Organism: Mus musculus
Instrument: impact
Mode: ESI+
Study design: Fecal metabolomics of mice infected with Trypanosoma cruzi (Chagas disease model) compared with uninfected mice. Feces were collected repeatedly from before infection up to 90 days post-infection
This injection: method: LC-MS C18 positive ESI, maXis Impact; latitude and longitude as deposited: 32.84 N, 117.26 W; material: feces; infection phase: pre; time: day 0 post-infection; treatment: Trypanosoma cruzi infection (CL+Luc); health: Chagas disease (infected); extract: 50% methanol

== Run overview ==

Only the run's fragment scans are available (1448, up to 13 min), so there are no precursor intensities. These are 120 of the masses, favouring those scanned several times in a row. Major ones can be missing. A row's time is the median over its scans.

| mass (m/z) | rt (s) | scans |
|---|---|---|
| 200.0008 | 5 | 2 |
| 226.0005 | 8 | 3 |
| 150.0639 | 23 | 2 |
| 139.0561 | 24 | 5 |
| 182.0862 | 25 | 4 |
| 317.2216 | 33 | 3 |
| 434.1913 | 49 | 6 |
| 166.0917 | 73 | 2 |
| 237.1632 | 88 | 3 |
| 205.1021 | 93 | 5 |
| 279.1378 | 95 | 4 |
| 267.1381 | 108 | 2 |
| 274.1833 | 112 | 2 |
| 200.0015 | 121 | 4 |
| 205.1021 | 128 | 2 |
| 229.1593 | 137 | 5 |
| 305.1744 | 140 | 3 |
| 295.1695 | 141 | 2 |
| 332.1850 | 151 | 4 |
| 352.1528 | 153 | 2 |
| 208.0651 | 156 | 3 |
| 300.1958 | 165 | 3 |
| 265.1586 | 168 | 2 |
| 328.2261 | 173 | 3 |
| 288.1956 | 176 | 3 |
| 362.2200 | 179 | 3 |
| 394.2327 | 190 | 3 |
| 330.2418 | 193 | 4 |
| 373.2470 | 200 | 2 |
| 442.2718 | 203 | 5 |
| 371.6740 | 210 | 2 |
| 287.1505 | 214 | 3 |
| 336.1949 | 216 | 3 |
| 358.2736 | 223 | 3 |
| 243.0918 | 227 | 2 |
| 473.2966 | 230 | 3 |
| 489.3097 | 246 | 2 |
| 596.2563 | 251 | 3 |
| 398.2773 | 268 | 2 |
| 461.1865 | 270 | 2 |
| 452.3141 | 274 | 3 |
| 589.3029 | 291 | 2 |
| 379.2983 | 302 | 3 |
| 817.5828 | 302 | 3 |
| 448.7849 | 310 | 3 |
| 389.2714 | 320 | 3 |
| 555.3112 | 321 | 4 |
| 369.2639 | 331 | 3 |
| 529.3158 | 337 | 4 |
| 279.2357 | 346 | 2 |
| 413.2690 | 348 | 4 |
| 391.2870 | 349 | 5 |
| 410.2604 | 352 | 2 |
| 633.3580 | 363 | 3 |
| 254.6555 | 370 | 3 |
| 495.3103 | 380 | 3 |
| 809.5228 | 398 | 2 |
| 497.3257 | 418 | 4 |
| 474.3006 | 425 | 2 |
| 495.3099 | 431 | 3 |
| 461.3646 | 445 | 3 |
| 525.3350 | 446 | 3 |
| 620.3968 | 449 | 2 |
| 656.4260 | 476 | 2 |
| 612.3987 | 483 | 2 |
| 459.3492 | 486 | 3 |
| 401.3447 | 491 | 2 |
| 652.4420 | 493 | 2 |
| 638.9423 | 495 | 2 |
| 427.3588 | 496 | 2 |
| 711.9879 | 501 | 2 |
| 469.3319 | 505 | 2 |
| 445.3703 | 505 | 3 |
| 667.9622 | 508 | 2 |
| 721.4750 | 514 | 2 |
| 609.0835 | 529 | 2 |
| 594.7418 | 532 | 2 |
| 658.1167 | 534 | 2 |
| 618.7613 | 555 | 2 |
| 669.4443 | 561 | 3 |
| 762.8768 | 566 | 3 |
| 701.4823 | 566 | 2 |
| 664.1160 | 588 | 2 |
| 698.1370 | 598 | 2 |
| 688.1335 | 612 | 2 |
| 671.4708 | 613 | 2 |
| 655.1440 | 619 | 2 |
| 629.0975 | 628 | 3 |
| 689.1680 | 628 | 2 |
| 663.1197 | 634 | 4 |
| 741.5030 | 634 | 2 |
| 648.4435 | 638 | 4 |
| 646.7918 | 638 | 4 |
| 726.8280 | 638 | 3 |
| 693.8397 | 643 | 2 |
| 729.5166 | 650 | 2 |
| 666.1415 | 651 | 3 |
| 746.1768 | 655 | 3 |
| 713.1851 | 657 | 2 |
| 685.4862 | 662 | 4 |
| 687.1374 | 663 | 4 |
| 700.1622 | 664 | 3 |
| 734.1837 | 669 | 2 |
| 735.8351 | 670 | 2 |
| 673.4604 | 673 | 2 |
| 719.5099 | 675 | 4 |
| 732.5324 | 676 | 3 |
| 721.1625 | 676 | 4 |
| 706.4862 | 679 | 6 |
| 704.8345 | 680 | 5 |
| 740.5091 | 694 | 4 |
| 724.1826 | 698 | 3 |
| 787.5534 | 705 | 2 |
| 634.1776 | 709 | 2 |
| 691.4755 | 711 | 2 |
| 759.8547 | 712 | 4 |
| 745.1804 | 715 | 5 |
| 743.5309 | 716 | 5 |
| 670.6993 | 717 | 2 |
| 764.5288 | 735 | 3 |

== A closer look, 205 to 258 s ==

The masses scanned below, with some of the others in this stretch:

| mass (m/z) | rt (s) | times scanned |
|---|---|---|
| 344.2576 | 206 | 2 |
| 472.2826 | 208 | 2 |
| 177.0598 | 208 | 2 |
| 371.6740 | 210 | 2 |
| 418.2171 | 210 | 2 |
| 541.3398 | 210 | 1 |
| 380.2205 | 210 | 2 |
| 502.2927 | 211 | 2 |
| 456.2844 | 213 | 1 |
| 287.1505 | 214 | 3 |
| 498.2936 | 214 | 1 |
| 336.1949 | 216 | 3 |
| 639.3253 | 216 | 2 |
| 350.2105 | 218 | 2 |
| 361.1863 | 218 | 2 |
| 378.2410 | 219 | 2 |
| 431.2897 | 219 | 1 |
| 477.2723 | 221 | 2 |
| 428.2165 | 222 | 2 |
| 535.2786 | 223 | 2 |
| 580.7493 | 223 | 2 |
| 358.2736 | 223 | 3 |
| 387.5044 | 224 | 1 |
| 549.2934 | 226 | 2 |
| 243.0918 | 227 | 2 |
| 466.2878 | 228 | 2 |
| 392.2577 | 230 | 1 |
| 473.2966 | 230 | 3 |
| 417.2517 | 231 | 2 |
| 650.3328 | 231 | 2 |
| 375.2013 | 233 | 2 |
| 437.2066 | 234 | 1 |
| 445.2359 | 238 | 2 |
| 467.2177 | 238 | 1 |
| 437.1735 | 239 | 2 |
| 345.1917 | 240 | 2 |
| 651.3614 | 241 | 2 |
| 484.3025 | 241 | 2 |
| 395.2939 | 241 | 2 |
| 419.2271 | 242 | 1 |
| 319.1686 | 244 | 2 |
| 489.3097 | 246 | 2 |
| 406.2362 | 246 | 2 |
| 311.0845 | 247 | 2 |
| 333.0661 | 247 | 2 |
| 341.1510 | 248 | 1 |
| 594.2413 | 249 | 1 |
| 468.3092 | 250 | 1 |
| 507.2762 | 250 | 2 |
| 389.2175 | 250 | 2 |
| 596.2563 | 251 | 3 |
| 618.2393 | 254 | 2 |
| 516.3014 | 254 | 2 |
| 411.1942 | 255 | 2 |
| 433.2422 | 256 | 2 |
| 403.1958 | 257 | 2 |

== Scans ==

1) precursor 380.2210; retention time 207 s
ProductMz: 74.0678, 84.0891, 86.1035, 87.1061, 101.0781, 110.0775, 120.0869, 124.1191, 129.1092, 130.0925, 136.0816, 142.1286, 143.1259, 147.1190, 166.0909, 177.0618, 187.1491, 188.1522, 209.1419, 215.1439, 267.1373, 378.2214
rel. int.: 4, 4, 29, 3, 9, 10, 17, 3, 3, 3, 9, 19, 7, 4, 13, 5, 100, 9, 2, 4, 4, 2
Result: Ion C19H30N3O5+, likely [M+H]+ of C19H29N3O5; structure open. Confidence 0.90. Class: Polypeptides.
Ranked candidates for C19H29N3O5 [M+H]+: 0.12 Thr-Leu-Phe, CC(C)CC(NC(=O)C(N)C(C)O)C(=O)NC(Cc1ccccc1)C(=O)O | 0.11 Thr-Ile-Phe, CCC(C)C(NC(=O)C(N)C(C)O)C(=O)NC(Cc1ccccc1)C(=O)O | 0.77 something else
Peaks: 147.1190: C11H15+ | 187.1491: C14H19+ (loss of C5H11N3O5)

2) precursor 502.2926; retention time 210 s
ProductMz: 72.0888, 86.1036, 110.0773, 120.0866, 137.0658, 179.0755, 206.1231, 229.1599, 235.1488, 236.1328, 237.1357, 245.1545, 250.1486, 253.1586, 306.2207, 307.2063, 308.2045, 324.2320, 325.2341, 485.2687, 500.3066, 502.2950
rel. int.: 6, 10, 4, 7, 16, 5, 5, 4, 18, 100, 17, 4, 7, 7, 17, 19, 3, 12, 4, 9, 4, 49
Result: Tentative composition C27H40N3O6+. Confidence 0.60.
Ranked candidates for C27H39N3O6 [M+H]+: 0.09 COc1cc(CCC(=O)NCCCN(CCCCN)C(=O)CCc2ccc(O)c(OC)c2)ccc1O (in silico) | 0.04 COc1cc(CCC(=O)NCCCCNCCCNC(=O)CCc2ccc(O)c(OC)c2)ccc1O (in silico) | 0.87 something else
Peaks: 235.1488: C18H19+ | 245.1545: C16H21O2+ | 485.2687: C27H37N2O6+ (loss of NH3) | 502.2950: C27H40N3O6+ (precursor)

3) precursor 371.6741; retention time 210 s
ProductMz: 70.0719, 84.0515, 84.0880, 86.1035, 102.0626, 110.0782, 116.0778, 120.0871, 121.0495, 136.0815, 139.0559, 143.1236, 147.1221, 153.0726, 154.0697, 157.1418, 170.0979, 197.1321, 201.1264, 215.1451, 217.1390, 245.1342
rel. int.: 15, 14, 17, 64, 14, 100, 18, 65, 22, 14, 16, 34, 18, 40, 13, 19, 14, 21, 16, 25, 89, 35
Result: Low-mass fragments fit 170.0979 C12H12N+.

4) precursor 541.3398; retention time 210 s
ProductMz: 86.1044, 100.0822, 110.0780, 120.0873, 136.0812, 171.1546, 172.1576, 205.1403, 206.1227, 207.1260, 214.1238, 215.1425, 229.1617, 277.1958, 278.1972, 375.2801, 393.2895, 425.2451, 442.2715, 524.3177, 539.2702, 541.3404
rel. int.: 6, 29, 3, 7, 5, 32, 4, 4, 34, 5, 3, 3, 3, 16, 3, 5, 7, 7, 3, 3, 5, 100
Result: Tentative composition C30H45N4O5+. A better scan would help confirm this.

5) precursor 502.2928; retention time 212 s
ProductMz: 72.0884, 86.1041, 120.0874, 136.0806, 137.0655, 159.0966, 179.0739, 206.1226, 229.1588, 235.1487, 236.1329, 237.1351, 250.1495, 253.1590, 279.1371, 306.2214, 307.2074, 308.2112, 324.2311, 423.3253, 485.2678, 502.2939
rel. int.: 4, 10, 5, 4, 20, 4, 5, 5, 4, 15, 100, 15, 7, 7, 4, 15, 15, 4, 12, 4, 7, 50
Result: Tentative composition C27H40N3O6+. Confidence 0.60.
Ranked candidates for C27H39N3O6 [M+H]+: 0.09 COc1cc(CCC(=O)NCCCN(CCCCN)C(=O)CCc2ccc(O)c(OC)c2)ccc1O (in silico) | 0.04 COc1cc(CCC(=O)NCCCCNCCCNC(=O)CCc2ccc(O)c(OC)c2)ccc1O (in silico) | 0.87 something else
Peaks: 235.1487: C18H19+ | 307.2074: C22H27O+ (loss of C5H13N3O5) | 485.2678: C27H37N2O6+ (loss of NH3) | 502.2939: C27H40N3O6+ (precursor)

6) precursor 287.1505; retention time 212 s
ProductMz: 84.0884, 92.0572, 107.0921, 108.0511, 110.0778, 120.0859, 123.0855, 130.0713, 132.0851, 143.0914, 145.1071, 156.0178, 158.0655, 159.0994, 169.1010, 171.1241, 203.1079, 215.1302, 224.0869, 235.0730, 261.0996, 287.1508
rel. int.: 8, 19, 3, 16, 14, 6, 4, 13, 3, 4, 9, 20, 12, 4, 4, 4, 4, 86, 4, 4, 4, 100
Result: Tentative composition C12H24NaO6+. A better scan would help confirm this.

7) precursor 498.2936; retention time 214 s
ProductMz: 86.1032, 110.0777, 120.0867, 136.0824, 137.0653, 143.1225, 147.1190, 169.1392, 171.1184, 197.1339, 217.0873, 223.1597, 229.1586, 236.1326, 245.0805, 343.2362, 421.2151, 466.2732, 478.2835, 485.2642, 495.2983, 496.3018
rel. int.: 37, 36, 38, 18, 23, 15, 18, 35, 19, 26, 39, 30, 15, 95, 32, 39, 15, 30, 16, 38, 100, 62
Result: Low-mass fragments fit 171.1184 C13H15+.

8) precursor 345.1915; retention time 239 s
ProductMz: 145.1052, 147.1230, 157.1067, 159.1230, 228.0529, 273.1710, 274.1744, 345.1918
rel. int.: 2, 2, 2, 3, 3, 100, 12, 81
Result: Tentative composition C21H29O2S+. A better scan would help confirm this. Confidence 0.70.
Ranked candidates for C21H28O2S [M+H]+: 0.25 CC(=O)C1CCC2C3CC4SCC5(CCC(=O)C=C45)C3CCC12C | 0.05 CC(=O)C1CCC2C3CC4=C5CC(=O)CCC5(CS4)C3CCC12C | 0.70 something else
Peaks: 273.1710: C18H25S+ (loss of C3H4O2) | 345.1918: C21H29O2S+ (precursor)

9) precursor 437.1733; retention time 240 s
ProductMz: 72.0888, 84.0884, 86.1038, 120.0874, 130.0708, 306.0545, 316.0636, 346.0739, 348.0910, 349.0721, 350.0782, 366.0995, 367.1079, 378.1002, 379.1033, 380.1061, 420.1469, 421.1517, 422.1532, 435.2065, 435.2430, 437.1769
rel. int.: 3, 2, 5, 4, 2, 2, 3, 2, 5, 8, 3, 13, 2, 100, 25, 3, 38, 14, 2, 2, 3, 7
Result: Formula candidates: C16H29N4O8S+ 0.17. Precursor loses NH3 to 420.1469, C3H9N to 378.1002.

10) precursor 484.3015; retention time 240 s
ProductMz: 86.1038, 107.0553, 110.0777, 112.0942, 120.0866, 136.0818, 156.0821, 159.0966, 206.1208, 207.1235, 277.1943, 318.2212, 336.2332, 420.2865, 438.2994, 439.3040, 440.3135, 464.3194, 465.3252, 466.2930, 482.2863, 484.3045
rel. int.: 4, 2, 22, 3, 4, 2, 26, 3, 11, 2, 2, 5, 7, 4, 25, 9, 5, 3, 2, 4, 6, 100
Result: Precursor loses H2O to 466.2930, CO2 to 440.3135, CH2O2 to 438.2994, CH2O2 + H2O to 420.2865. Low-mass fragments fit 156.0821 C11H10N+.

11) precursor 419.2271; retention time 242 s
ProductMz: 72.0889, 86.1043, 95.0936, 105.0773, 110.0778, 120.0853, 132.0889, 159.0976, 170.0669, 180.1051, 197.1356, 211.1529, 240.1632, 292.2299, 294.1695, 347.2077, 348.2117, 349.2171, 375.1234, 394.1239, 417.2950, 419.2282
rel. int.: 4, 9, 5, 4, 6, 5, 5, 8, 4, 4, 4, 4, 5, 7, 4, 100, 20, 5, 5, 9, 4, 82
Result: Ion C18H36NaO9+, likely [M+Na]+ of C18H36O9; structure open. Confidence 0.81. Class: Carboxylic acids and derivatives. A better scan would help confirm this.
Ranked candidates for C18H36O9 [M+Na]+: 0.05 CCCOCCOCCOCCOCCOCCOCCOCCC(=O)O | 0.03 O=C(O)CCOCCCOCCCOCCCOCCCOCC(O)CO (in silico) | 0.03 CC(C)OCCOCCOCCOCCOCCOCCOCCC(=O)O | 0.89 something else

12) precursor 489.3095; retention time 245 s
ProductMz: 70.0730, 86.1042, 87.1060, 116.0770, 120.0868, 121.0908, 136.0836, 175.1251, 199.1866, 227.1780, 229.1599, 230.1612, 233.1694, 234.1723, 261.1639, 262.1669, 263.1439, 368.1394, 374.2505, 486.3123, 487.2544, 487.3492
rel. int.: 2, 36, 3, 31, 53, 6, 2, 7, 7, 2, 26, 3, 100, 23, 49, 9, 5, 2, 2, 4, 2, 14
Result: Ion C26H41N4O5+, likely [M+H]+ of C26H40N4O5; structure open. Much of the strong signal is not assigned to this ion.

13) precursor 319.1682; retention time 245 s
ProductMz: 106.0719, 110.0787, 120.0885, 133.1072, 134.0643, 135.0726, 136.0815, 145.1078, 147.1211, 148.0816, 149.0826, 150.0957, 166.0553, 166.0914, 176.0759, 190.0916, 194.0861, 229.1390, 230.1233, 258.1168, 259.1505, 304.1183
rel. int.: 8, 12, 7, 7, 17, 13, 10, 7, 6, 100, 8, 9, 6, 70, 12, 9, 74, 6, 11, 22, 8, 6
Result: Ion formula C17H23N2O4+; adduct and structure open. A better scan would help confirm this. Much of the strong signal is not assigned to this ion.

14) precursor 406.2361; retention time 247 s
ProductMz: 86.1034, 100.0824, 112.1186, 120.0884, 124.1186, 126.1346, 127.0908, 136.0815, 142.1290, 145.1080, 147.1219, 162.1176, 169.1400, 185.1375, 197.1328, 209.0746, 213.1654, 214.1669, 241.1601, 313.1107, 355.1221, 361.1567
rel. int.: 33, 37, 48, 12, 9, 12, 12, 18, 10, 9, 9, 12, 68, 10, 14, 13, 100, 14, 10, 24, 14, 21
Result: Tentative composition C21H32N3O5+. A better scan would help confirm this. Much of the strong signal is not assigned to this ion.

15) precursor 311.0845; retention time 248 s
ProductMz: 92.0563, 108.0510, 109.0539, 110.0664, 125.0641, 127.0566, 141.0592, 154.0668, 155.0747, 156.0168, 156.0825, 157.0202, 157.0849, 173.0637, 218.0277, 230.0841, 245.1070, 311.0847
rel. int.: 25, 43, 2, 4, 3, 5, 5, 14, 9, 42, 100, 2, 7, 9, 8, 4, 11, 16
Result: Likely Sulfadimethoxine, COc1cc(NS(=O)(=O)c2ccc(N)cc2)nc(OC)n1 (C12H14N4O4S, [M+H]+). Confidence 0.80. Class: Benzene and substituted derivatives.
Ranked candidates for C12H14N4O4S [M+H]+: 0.80 Sulfadimethoxine, COc1cc(NS(=O)(=O)c2ccc(N)cc2)nc(OC)n1 | 0.08 Sulfadoxine, COc1ncnc(NS(=O)(=O)c2ccc(N)cc2)c1OC | 0.07 sulphamoprine, COc1cc(OC)nc(NS(=O)(=O)c2ccc(N)cc2)n1 | 0.05 something else
Peaks: 156.0825: C11H10N+ (loss of CH5N3O4S) | 173.0637: C8H13O2S+ (loss of C4H2N4O2) | 218.0277: C11H8NO2S+ (loss of CH7N3O2) | 245.1070: C12H13N4O2+ (loss of H2O2S) | 311.0847: C12H15N4O4S+ (precursor)

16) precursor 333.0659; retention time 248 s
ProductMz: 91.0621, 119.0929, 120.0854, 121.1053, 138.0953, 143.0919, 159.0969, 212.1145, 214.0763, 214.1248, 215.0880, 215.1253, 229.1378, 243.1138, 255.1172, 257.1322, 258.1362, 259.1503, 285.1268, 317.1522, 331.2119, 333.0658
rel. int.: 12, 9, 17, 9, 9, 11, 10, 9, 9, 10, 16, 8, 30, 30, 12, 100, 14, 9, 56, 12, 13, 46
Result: Appears at about the same time as scan 15, and together they fit one molecule, C12H14N4O4S, as [M+H]+ there and [M+Na]+ here. The ion is then C12H14N4NaO4S+.

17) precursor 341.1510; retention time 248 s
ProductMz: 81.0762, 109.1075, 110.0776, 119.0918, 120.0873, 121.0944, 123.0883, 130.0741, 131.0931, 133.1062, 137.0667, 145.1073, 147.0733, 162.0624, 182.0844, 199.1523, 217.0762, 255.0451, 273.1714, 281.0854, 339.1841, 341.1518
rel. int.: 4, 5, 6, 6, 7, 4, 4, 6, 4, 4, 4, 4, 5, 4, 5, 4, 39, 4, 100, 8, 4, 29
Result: Tentative composition C17H22N2NaO4+. This ion alone may not settle the call. Much of the strong signal is not assigned to this ion.

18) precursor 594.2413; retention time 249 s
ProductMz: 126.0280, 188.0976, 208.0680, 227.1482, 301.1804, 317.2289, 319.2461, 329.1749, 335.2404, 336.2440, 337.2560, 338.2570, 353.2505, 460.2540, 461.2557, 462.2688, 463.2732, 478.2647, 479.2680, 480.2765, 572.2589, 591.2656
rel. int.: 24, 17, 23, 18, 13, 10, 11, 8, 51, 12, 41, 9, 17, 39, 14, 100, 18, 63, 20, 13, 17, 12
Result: Tentative composition C26H44NO10S2+. Confidence 0.64. Class: Steroids and steroid derivatives.
Peaks: 227.1482: C13H23OS+ | 301.1804: C19H25O3+

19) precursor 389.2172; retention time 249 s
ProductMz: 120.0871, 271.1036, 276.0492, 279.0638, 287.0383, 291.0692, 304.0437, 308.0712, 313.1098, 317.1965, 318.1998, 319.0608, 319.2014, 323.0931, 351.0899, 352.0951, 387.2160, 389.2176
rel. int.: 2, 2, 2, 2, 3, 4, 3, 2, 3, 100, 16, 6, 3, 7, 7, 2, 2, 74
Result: Ion C17H34NaO8+, likely [M+Na]+ of C17H34O8; structure open. A better scan would help confirm this. Confidence 0.75.
Ranked candidates for C17H34O8 [M+Na]+: 0.23 CCCCOCCOCCOCCOCCOCCOCCC(=O)O | 0.77 something else

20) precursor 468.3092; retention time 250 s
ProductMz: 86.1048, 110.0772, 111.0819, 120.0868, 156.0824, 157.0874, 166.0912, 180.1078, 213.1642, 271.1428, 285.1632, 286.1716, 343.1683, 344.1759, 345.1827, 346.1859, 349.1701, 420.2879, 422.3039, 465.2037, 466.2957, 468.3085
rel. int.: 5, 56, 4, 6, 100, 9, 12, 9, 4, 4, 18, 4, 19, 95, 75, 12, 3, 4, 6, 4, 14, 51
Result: Tentative composition C24H42N3O6+. A better scan would help confirm this. Much of the strong signal is not assigned to this ion.

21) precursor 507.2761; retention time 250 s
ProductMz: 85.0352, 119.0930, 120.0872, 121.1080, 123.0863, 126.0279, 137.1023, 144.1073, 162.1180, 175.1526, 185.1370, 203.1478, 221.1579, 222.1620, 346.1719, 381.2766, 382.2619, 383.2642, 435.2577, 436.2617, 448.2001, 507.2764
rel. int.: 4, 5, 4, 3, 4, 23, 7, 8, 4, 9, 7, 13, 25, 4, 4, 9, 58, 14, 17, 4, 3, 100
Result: Tentative composition C23H43N2O8S+. Confidence 0.51.
Peaks: 185.1370: C11H21S+ | 203.1478: C11H23OS+ | 221.1579: C11H25O2S+ | 346.1719: C16H28NO5S+ (loss of C7H15NO3) | 381.2766: C21H37N2O4+ (loss of C2H6O4S) | 435.2577: C20H39N2O6S+ (loss of C3H4O2) | 448.2001: C20H34NO8S+ (loss of C3H9N) | 507.2764: C23H43N2O8S+ (precursor)

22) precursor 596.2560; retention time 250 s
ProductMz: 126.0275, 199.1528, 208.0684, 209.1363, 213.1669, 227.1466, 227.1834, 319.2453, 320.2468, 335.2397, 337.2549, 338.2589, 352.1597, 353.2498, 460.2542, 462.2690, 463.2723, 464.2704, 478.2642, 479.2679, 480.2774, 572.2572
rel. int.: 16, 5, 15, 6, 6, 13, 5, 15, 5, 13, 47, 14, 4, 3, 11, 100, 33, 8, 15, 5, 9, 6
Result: Tentatively 3-Sulfocholyltaurine, CC(CCC(=O)NCCS(=O)(=O)O)C1CCC2C3C(O)CC4CC(OS(=O)(=O)O)CCC4(C)C3CC(O)C12C or a related isomer (C26H45NO10S2, [M+H]+). Confidence 0.52. Class: Steroids and steroid derivatives.
Ranked candidates for C26H45NO10S2 [M+H]+: 0.40 3-Sulfocholyltaurine, CC(CCC(=O)NCCS(=O)(=O)O)C1CCC2C3C(O)CC4CC(OS(=O)(=O)O)CCC4(C)C3CC(O)C12C | 0.13 CC(CCC(=O)NCCS(=O)(=O)O)C1CCC2C3C(OS(=O)(=O)O)CC4CC(O)CCC4(C)C3CC(O)C12C | 0.06 CC(CCC(=O)NCCS(=O)(=O)O)C1CCC2C3C(OS(=O)(=O)O)C(O)C4CC(O)CCC4(C)C3CCC12C | 0.41 something else
Peaks: 199.1528: C12H23S+ | 209.1363: C13H21S+ | 227.1466: C13H23OS+ | 227.1834: C14H27S+ | 462.2690: C22H40NO9+ (loss of C4H6OS2)

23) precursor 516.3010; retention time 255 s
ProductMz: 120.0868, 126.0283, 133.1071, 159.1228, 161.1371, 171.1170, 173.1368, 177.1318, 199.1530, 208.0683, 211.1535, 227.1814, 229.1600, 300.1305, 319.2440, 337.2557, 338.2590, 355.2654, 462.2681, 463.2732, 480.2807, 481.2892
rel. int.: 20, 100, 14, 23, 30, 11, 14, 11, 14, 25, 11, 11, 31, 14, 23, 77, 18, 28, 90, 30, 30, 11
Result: Ion formula C26H46NO7S+; adduct and structure open. Confidence 0.99. Class: Steroids and steroid derivatives.
Peaks: 161.1371: C9H21S+ | 171.1170: C13H15+ | 173.1368: C10H21S+ | 177.1318: C9H21OS+ | 199.1530: C12H23S+ | 211.1535: C13H23S+ | 227.1814: C17H23+ | 229.1600: C16H21O+ | 300.1305: C14H22NO4S+ | 319.2440: C24H31+ | 462.2681: C26H40NO4S+ (loss of 3 H2O) | 480.2807: C26H42NO5S+ (loss of 2 H2O)

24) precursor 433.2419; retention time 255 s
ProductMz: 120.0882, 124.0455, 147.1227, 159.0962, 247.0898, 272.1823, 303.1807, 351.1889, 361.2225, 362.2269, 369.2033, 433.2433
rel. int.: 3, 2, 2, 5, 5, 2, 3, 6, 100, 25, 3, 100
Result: Tentative composition C19H38NaO9+. Confidence 0.86.
Ranked candidates for C19H38O9 [M+Na]+: 0.23 CCCCOCCOCCOCCOCCOCCOCCOCCC(=O)O | 0.77 something else

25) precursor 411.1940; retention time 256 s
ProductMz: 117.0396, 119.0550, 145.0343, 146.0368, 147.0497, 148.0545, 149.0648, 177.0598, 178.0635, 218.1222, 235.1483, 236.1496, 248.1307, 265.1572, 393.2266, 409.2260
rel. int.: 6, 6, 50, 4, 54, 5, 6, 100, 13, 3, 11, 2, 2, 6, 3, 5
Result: [M+H]+ of C23H26N2O5; best candidate, uncertain: COc1cc(C=CC(=O)NCCCCNC(=O)C=Cc2ccc(O)cc2)ccc1O.

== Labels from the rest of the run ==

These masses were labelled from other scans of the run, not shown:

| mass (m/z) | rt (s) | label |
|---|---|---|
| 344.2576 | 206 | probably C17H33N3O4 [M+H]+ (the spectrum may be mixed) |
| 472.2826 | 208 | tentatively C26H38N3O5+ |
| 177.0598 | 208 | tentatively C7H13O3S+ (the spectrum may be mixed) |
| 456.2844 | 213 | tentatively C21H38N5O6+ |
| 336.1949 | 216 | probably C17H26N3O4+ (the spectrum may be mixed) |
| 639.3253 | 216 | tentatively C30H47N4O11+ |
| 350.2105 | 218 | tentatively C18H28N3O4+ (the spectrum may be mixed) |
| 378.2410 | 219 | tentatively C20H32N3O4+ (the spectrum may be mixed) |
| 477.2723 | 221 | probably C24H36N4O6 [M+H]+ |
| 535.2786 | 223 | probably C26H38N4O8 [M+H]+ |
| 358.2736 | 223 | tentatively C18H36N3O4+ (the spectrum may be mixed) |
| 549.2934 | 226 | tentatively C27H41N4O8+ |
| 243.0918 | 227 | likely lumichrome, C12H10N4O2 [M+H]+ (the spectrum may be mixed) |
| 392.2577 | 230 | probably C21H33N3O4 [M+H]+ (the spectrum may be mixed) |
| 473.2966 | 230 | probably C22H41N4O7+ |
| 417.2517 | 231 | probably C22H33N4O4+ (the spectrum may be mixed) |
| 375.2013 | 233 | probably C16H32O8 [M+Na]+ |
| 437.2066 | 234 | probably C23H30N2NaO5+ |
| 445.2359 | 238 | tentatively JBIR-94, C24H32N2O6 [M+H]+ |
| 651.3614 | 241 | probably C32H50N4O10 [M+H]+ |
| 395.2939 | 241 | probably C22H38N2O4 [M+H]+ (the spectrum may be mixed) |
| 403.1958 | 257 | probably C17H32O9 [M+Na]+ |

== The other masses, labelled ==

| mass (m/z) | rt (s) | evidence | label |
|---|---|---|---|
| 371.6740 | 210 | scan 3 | no label |
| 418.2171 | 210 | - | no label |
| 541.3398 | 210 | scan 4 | tentatively C30H45N4O5+ |
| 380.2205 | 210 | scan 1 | probably C19H29N3O5 [M+H]+ |
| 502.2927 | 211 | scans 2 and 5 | tentatively C27H40N3O6+ |
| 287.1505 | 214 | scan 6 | tentatively C12H24NaO6+ |
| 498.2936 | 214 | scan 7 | no label |
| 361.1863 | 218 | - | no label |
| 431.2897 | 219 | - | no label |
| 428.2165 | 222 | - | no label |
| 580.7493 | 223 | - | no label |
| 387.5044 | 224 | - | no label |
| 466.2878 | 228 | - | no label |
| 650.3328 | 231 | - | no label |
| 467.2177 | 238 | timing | probably [M+Na]+ of the molecule that gives 445.2359 (tentatively JBIR-94) |
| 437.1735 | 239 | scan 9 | no label |
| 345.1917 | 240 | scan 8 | tentatively C21H29O2S+ |
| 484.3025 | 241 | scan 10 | no label |
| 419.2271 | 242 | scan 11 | probably C18H36O9 [M+Na]+ |
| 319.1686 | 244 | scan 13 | probably C17H23N2O4+ (the spectrum may be mixed) |
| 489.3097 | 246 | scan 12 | probably C26H40N4O5 [M+H]+ (the spectrum may be mixed) |
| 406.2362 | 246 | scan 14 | tentatively C21H32N3O5+ (the spectrum may be mixed) |
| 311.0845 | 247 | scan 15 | likely Sulfadimethoxine, C12H14N4O4S [M+H]+, often an added standard |
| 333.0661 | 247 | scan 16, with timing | probably [M+Na]+ of the molecule that gives 311.0845 (likely Sulfadimethoxine), often an added standard |
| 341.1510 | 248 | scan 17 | tentatively C17H22N2NaO4+ (the spectrum may be mixed) |
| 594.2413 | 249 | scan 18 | tentatively C26H44NO10S2+ |
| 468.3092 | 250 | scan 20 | tentatively C24H42N3O6+ (the spectrum may be mixed) |
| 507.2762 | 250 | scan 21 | tentatively C23H43N2O8S+ |
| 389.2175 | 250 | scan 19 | probably C17H34O8 [M+Na]+ |
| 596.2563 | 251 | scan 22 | tentatively 3-Sulfocholyltaurine or an isomer, C26H45NO10S2 [M+H]+ |
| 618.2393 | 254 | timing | probably [M+Na]+ of the molecule that gives 596.2563 (tentatively 3-Sulfocholyltaurine or an isomer) |
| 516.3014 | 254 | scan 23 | C26H46NO7S+ |
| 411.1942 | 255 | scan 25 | tentatively COc1cc(C=CC(=O)NCCCCNC(=O)C=Cc2ccc(O)cc2)ccc1O, C23H26N2O5 [M+H]+ |
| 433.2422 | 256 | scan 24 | tentatively C19H38NaO9+ |

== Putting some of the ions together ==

- At 238 s, 2 masses probably come from one molecule, tentatively JBIR-94 (C24H32N2O6): 445.2359 [M+H]+ and 467.2177 [M+Na]+.
- At 247 s, 2 masses probably come from one molecule, likely Sulfadimethoxine (C12H14N4O4S), often an added standard: 311.0845 [M+H]+ and 333.0661 [M+Na]+.
- At 251 s, 2 masses probably come from one molecule, tentatively 3-Sulfocholyltaurine or an isomer (C26H45NO10S2): 596.2563 [M+H]+ and 618.2393 [M+Na]+.